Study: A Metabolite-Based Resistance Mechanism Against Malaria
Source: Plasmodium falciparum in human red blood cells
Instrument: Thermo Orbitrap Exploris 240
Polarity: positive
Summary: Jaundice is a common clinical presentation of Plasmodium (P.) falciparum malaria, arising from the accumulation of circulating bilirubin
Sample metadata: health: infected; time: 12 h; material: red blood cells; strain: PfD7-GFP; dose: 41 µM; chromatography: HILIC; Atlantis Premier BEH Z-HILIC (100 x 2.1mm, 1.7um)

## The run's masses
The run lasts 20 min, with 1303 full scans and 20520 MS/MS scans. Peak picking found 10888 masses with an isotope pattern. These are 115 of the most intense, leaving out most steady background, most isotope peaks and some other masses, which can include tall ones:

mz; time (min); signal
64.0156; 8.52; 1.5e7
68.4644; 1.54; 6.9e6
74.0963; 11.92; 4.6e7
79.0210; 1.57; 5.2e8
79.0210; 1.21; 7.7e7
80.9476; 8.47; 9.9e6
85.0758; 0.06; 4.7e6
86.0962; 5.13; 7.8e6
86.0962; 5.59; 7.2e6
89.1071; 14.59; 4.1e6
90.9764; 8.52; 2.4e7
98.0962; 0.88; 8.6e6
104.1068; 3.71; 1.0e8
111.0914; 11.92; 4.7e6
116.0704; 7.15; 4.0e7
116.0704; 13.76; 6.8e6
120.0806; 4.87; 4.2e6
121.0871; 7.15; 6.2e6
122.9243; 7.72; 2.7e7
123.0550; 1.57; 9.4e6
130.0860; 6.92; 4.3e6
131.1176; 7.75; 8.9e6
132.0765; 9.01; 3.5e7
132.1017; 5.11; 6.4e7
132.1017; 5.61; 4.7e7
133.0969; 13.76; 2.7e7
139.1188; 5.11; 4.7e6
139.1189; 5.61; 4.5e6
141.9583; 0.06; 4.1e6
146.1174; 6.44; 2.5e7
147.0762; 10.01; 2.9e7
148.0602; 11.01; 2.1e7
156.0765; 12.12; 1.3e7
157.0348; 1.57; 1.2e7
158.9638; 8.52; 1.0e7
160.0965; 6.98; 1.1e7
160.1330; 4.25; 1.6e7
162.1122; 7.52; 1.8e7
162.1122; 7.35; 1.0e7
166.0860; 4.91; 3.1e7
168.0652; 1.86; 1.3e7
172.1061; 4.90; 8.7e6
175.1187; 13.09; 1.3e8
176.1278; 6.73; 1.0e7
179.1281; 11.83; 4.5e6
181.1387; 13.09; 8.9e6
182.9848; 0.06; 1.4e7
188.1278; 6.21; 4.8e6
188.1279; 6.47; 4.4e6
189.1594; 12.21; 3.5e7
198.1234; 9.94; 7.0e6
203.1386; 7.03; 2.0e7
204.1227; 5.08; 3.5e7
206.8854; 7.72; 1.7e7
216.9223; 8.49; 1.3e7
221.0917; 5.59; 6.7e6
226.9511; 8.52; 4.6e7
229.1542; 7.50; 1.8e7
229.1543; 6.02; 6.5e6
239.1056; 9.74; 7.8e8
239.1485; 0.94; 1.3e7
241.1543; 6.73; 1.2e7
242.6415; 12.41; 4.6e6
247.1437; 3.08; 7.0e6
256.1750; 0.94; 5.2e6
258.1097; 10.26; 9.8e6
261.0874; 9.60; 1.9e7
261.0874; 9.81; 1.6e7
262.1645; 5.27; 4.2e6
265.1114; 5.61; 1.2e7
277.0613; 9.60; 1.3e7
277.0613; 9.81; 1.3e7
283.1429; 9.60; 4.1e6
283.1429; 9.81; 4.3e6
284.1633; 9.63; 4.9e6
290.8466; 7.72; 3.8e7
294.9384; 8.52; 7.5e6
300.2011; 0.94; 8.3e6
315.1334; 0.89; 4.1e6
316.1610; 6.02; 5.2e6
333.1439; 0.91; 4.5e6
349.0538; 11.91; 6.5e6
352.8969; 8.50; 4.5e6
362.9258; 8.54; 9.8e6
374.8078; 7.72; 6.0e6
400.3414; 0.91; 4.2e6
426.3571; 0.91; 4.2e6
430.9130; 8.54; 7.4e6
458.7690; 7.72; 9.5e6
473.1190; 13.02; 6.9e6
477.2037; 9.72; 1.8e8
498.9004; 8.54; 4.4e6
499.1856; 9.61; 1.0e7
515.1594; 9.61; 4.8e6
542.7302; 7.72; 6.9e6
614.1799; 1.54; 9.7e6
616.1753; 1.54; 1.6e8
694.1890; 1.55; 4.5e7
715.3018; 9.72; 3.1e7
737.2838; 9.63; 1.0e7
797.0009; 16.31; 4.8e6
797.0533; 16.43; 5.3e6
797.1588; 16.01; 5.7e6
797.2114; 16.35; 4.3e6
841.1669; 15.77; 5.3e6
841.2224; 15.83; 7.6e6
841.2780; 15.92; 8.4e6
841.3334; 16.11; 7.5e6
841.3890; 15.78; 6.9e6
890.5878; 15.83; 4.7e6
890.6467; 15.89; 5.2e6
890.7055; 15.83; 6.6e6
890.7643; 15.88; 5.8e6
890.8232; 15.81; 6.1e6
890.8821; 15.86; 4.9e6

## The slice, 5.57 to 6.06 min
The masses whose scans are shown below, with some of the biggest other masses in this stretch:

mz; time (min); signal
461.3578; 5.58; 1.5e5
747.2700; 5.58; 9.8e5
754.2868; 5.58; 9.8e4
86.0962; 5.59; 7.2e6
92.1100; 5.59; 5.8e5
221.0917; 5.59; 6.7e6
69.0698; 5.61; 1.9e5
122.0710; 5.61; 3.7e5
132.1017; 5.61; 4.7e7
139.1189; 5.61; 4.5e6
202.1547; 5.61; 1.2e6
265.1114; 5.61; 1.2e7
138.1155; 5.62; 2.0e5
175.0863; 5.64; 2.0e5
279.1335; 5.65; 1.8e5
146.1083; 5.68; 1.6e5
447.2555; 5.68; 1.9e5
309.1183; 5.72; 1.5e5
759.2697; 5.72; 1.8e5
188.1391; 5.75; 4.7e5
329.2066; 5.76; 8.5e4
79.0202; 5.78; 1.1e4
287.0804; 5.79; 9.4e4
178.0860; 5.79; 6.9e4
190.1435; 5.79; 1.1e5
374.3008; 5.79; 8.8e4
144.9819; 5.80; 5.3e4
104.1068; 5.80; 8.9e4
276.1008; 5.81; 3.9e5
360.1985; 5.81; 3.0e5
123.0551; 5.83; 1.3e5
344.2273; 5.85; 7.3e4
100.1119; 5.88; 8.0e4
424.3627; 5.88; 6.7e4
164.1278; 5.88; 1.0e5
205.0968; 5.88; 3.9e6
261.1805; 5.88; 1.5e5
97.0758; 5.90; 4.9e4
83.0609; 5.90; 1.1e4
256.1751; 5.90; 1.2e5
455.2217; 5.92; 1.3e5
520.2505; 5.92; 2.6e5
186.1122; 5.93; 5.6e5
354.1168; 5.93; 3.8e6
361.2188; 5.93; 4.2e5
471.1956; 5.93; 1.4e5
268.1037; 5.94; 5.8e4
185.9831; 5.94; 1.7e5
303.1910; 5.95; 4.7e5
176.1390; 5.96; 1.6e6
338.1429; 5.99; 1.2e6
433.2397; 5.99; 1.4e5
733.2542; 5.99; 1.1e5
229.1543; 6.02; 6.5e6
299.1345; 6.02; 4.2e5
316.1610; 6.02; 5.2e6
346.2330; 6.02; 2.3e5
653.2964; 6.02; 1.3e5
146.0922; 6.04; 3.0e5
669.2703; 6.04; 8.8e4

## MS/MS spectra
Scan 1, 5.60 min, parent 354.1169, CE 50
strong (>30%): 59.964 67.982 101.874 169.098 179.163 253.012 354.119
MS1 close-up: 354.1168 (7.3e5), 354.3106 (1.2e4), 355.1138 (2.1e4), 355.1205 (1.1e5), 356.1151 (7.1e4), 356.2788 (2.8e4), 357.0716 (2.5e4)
Ion formula C12H21KN5O5+; adduct and structure open. This ion alone may not settle the call. Some main peaks are unassigned, so the spectrum may be mixed.

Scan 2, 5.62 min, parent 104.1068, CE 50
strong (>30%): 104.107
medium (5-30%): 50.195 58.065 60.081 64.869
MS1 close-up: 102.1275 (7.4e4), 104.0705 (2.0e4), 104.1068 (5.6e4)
Choline, C[N+](C)(C)CCO; C5H14NO, [M]+. No standard was run. Likely class: Organonitrogen compounds.
Structure candidates for C5H14NO [M]+, most likely first:
Choline, C[N+](C)(C)CCO 93%
none of these 7%
Annotated peaks:
m/z 104.107 C5H14NO+ precursor
m/z 60.081 C3H10N+ protonated trimethylamine
m/z 58.065 C3H8N+ dimethyliminium

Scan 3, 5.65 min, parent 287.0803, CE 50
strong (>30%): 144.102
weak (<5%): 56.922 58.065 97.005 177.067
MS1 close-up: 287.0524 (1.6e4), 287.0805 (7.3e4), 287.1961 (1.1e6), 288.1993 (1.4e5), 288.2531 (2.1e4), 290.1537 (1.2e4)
Ion formula probably C9H21O6P2+. This scan alone may not settle the call. Some main peaks are unassigned, so the spectrum may be mixed. The spectrum may be mixed.

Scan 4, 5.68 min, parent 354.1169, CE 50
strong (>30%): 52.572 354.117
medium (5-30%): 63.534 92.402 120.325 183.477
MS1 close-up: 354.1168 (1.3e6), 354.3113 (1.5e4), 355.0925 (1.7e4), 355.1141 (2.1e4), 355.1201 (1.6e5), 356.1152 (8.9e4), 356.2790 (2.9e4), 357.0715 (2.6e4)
Ion formula C12H21KN5O5+; adduct and structure open. This ion alone may not settle the call. Some main peaks are unassigned, so the spectrum may be mixed.

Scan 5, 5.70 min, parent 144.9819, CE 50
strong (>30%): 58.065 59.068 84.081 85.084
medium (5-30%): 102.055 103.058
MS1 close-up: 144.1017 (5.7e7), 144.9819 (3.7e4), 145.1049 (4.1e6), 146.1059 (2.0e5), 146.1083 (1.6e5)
Likely inorganic or metal-containing ion. This scan alone may not settle the call. The spectrum may be mixed.

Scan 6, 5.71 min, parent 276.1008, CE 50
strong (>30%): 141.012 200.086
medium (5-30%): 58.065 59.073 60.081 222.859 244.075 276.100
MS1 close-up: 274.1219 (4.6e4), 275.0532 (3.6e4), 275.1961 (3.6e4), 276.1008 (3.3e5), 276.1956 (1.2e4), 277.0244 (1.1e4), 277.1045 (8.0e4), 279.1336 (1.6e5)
Losses from the precursor: CH4O to 244.075. Small ions: 60.081 C3H10N+, 58.065 C3H8N+.

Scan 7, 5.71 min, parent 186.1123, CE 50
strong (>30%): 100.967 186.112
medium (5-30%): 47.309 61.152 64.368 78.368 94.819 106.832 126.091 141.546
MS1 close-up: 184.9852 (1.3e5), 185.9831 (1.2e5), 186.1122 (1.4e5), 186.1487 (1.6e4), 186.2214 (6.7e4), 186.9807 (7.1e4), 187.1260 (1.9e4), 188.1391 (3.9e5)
Ion formula C9H16NO3+; adduct and structure open. This scan alone may not settle the call. Some main peaks are unassigned, so the spectrum may be mixed. The spectrum may be mixed.

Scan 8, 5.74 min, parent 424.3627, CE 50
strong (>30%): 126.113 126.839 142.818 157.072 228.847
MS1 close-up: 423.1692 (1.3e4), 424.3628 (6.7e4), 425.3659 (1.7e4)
Ion formula probably C22H50NO6+. This scan alone may not settle the call. Some main peaks are unassigned, so the spectrum may be mixed.

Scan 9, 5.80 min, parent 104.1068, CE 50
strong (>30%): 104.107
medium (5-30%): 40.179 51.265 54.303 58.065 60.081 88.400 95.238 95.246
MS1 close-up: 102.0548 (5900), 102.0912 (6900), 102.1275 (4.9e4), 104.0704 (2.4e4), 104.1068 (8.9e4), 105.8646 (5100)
Choline, C[N+](C)(C)CCO; C5H14NO, [M]+. No standard was run.

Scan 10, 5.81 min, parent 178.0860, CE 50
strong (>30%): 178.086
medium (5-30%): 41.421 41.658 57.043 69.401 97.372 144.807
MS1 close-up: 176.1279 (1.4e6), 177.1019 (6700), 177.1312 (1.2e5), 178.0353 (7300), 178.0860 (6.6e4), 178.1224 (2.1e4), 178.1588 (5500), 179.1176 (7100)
Ion formula probably C10H12NO2+. This scan alone may not settle the call. Some main peaks are unassigned, so the spectrum may be mixed.

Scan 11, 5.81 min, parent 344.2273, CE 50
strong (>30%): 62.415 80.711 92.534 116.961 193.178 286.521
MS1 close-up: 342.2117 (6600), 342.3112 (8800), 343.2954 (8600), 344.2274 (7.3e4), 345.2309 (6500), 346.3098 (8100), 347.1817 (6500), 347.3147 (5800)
Ion formula probably C14H34NO8+. This scan alone may not settle the call. Some main peaks are unassigned, so the spectrum may be mixed.

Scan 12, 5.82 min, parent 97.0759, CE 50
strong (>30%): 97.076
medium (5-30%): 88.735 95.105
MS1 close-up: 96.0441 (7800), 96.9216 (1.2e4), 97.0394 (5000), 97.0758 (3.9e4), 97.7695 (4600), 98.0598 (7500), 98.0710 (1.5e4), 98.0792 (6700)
Ion formula C5H9N2+; adduct and structure open. This scan alone may not settle the call.

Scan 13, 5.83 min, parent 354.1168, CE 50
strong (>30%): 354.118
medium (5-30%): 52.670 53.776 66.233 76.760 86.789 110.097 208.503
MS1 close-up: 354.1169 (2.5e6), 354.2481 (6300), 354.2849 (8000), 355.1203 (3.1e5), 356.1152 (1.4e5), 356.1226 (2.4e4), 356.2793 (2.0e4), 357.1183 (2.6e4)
Ion formula C12H21KN5O5+; adduct and structure open. This ion alone may not settle the call.

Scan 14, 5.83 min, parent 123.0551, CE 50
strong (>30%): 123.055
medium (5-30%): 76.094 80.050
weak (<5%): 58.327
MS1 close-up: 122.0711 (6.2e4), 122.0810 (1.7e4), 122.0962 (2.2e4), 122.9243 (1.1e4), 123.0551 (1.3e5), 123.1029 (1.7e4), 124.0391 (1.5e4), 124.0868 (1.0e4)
C6H7N2O+; most likely C6H6N2O as [M+H]+. No structure assigned. This scan alone may not settle the call.
Structure candidates for C6H6N2O [M+H]+, most likely first:
Nicotinamide, NC(=O)c1cccnc1 39%
Isonicotinamide, NC(=O)c1ccncc1 9%
4H-pyrrolo[1,2-e][1,2,5]oxadiazine, C1=NOc2cccn2C1 8%
none of these 44%
Annotated peaks:
m/z 123.055 C6H7N2O+ precursor
m/z 80.050 C5H6N+ (HNCO lost)

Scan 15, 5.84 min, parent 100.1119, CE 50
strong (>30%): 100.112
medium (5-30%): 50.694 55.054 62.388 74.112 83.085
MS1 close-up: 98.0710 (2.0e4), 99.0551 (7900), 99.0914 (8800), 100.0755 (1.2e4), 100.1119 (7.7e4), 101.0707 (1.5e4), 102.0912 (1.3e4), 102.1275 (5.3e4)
Ion formula C6H14N+; adduct and structure open.
Annotated peaks:
m/z 100.112 C6H14N+ precursor
m/z 83.085 C6H11+ (NH3 lost)
m/z 55.054 C4H7+ (C2H7N lost)

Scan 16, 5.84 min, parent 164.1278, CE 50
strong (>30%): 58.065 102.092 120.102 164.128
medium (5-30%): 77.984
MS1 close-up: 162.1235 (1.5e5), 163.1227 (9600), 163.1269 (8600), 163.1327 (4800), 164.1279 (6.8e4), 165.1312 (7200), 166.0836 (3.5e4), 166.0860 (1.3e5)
C7H18NO3+; most likely C7H17NO3 as [M+H]+. No structure assigned.
Structure candidates, most likely first:
tris(2-hydroxyethyl)-methylazanium, C[N+](CCO)(CCO)CCO as [M]+ 15%
2-[1-(3-aminopropoxy)ethoxy]ethanol, CC(OCCO)OCCCN as [M+H]+ 3%
none of these 82%
Annotated peaks:
m/z 164.128 C7H18NO3+ precursor
m/z 120.102 C5H14NO2+ (C2H4O lost)
m/z 102.092 C5H12NO+ (C2H6O2 lost)
m/z 58.065 C3H8N+

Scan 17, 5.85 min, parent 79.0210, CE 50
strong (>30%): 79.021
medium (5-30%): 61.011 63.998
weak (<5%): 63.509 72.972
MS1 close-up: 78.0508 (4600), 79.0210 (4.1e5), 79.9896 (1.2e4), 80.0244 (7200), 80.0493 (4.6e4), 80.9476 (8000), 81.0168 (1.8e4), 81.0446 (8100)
[M+H]+ of C2H6OS; a weak lead is Dimethyl sulfoxide, C[S+](C)[O-] or something close to it.
Structure candidates for C2H6OS [M+H]+, most likely first:
Dimethyl sulfoxide, C[S+](C)[O-] 43%
2-Mercaptoethanol, OCCS 6%
1-sulfanylethanol, CC(O)S 4%
none of these 47%
Annotated peaks:
m/z 79.021 C2H7OS+ precursor
m/z 61.011 C2H5S+ (H2O lost)

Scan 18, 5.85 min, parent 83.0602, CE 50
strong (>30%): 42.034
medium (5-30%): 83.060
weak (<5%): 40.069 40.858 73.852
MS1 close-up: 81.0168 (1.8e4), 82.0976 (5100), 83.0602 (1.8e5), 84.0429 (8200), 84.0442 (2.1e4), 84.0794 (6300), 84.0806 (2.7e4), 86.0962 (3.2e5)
Ion formula C4H7N2+; adduct and structure open. This scan alone may not settle the call.
Annotated peaks:
m/z 83.060 C4H7N2+ precursor
m/z 42.034 C2H4N+ (C2H3N lost)

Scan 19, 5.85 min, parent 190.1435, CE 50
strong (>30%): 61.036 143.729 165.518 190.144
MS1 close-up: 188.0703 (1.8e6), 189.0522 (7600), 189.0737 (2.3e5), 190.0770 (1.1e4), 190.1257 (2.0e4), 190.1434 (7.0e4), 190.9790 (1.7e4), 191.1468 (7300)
Ion formula probably C9H20NO3+. This ion alone may not settle the call. Some main peaks are unassigned, so the spectrum may be mixed.

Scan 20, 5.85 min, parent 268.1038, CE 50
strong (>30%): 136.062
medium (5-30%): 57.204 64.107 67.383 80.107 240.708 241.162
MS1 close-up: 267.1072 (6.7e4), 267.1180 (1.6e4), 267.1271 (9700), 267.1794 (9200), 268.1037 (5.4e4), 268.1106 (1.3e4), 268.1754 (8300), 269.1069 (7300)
Ion formula probably C10H14N5O4+. Some main peaks are unassigned, so the spectrum may be mixed.

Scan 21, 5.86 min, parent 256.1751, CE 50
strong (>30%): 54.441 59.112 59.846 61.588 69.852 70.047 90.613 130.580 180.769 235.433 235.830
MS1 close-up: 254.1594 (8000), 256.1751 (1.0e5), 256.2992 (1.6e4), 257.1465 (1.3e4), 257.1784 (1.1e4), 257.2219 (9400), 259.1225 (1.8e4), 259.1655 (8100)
Ion formula C10H26NO6+; adduct and structure open. This ion alone may not settle the call. Some main peaks are unassigned, so the spectrum may be mixed.

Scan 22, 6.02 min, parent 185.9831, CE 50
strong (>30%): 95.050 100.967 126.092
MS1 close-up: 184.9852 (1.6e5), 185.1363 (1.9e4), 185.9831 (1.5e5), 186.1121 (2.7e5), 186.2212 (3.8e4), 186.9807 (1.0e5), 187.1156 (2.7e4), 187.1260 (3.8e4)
Likely inorganic or metal-containing ion. This scan alone may not settle the call. The spectrum may be mixed.

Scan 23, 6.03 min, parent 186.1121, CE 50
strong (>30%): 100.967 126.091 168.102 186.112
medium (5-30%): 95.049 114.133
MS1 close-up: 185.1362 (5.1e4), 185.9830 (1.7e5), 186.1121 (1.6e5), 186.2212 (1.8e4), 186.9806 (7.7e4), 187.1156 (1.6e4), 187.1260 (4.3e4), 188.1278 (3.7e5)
C9H16NO3+; most likely C9H15NO3 as [M+H]+. No structure assigned. The spectrum may be mixed.
Structure candidates for C9H15NO3 [M+H]+, most likely first:
Ecgonine, CN1C2CCC1C(C(=O)O)C(O)C2 20%
Bao gong teng A, CC(=O)OC1CC2NC1CCC2O 3%
none of these 77%
Annotated peaks:
m/z 186.112 C9H16NO3+ precursor
m/z 168.102 C9H14NO2+ (H2O lost)
m/z 126.091 C7H12NO+ (C2H4O2 lost)
m/z 95.049 C6H7O+ (C3H9NO2 lost)

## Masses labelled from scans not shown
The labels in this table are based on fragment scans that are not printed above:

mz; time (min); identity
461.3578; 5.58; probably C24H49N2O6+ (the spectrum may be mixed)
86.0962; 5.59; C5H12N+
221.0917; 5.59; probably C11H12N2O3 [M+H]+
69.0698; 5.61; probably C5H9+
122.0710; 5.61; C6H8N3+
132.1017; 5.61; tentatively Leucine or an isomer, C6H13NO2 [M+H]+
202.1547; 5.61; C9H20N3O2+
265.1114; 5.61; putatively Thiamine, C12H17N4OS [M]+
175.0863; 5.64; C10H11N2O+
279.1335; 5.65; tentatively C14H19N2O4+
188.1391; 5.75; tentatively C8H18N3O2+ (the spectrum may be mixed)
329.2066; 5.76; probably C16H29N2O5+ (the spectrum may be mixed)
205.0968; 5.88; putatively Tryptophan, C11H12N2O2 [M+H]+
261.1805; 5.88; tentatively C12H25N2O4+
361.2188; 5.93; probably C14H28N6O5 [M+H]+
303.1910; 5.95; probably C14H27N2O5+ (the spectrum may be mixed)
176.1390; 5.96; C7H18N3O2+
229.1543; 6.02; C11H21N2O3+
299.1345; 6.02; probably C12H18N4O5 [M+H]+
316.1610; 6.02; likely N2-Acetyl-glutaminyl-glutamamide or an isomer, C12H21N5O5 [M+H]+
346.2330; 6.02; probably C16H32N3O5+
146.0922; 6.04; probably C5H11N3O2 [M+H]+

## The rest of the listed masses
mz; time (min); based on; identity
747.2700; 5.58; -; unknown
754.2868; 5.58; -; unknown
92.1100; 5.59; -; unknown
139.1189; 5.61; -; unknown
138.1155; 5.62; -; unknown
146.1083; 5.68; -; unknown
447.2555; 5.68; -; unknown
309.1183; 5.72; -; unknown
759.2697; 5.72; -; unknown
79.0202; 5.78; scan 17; tentatively Dimethyl sulfoxide or an isomer, C2H6OS [M+H]+, usually a lab contaminant
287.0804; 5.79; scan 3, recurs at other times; tentatively C9H21O6P2+ (the spectrum may be mixed) (perhaps background, or a peak's tail)
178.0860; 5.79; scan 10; tentatively C10H12NO2+ (the spectrum may be mixed)
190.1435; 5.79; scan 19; tentatively C9H20NO3+ (the spectrum may be mixed)
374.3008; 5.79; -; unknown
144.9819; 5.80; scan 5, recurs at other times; probably an inorganic or metal-containing ion (perhaps background, or a peak's tail)
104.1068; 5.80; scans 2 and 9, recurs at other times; Choline, C5H14NO [M]+ (perhaps background, or a peak's tail)
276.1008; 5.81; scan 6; unknown
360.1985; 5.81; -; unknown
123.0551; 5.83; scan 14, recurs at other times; probably C6H6N2O [M+H]+ (perhaps background, or a peak's tail)
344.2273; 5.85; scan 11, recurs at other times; tentatively C14H34NO8+ (the spectrum may be mixed) (perhaps background, or a peak's tail)
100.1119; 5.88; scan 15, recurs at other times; C6H14N+ (perhaps background, or a peak's tail)
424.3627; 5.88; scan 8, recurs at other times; tentatively C22H50NO6+ (the spectrum may be mixed) (perhaps background, or a peak's tail)
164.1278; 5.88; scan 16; probably C7H17NO3 [M+H]+
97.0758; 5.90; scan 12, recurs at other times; probably C5H9N2+ (perhaps background, or a peak's tail)
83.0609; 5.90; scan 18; probably C4H7N2+
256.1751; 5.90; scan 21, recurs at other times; probably C10H26NO6+ (the spectrum may be mixed) (perhaps background, or a peak's tail)
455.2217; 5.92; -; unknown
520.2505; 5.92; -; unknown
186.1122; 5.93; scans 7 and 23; probably C9H15NO3 [M+H]+ (the spectrum may be mixed)
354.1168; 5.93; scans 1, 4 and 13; probably C12H21KN5O5+ (the spectrum may be mixed)
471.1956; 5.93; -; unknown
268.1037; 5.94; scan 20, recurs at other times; tentatively C10H14N5O4+ (the spectrum may be mixed) (perhaps background, or a peak's tail)
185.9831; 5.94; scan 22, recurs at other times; probably an inorganic or metal-containing ion (perhaps background, or a peak's tail)
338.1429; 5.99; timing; probably [M+Na]+ of the molecule that gives 316.1610 (likely N2-Acetyl-glutaminyl-glutamamide or an isomer)
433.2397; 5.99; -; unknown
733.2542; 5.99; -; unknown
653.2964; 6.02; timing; probably [2M+Na]+ of the molecule that gives 316.1610 (likely N2-Acetyl-glutaminyl-glutamamide or an isomer)
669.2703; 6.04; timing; probably [2M+K]+ of the molecule that gives 316.1610 (likely N2-Acetyl-glutaminyl-glutamamide or an isomer)

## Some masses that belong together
- At 6.02 min, 4 masses probably come from one molecule, likely N2-Acetyl-glutaminyl-glutamamide or an isomer (C12H21N5O5): 316.1610 [M+H]+, 338.1429 [M+Na]+, 653.2964 [2M+Na]+ and 669.2703 [2M+K]+.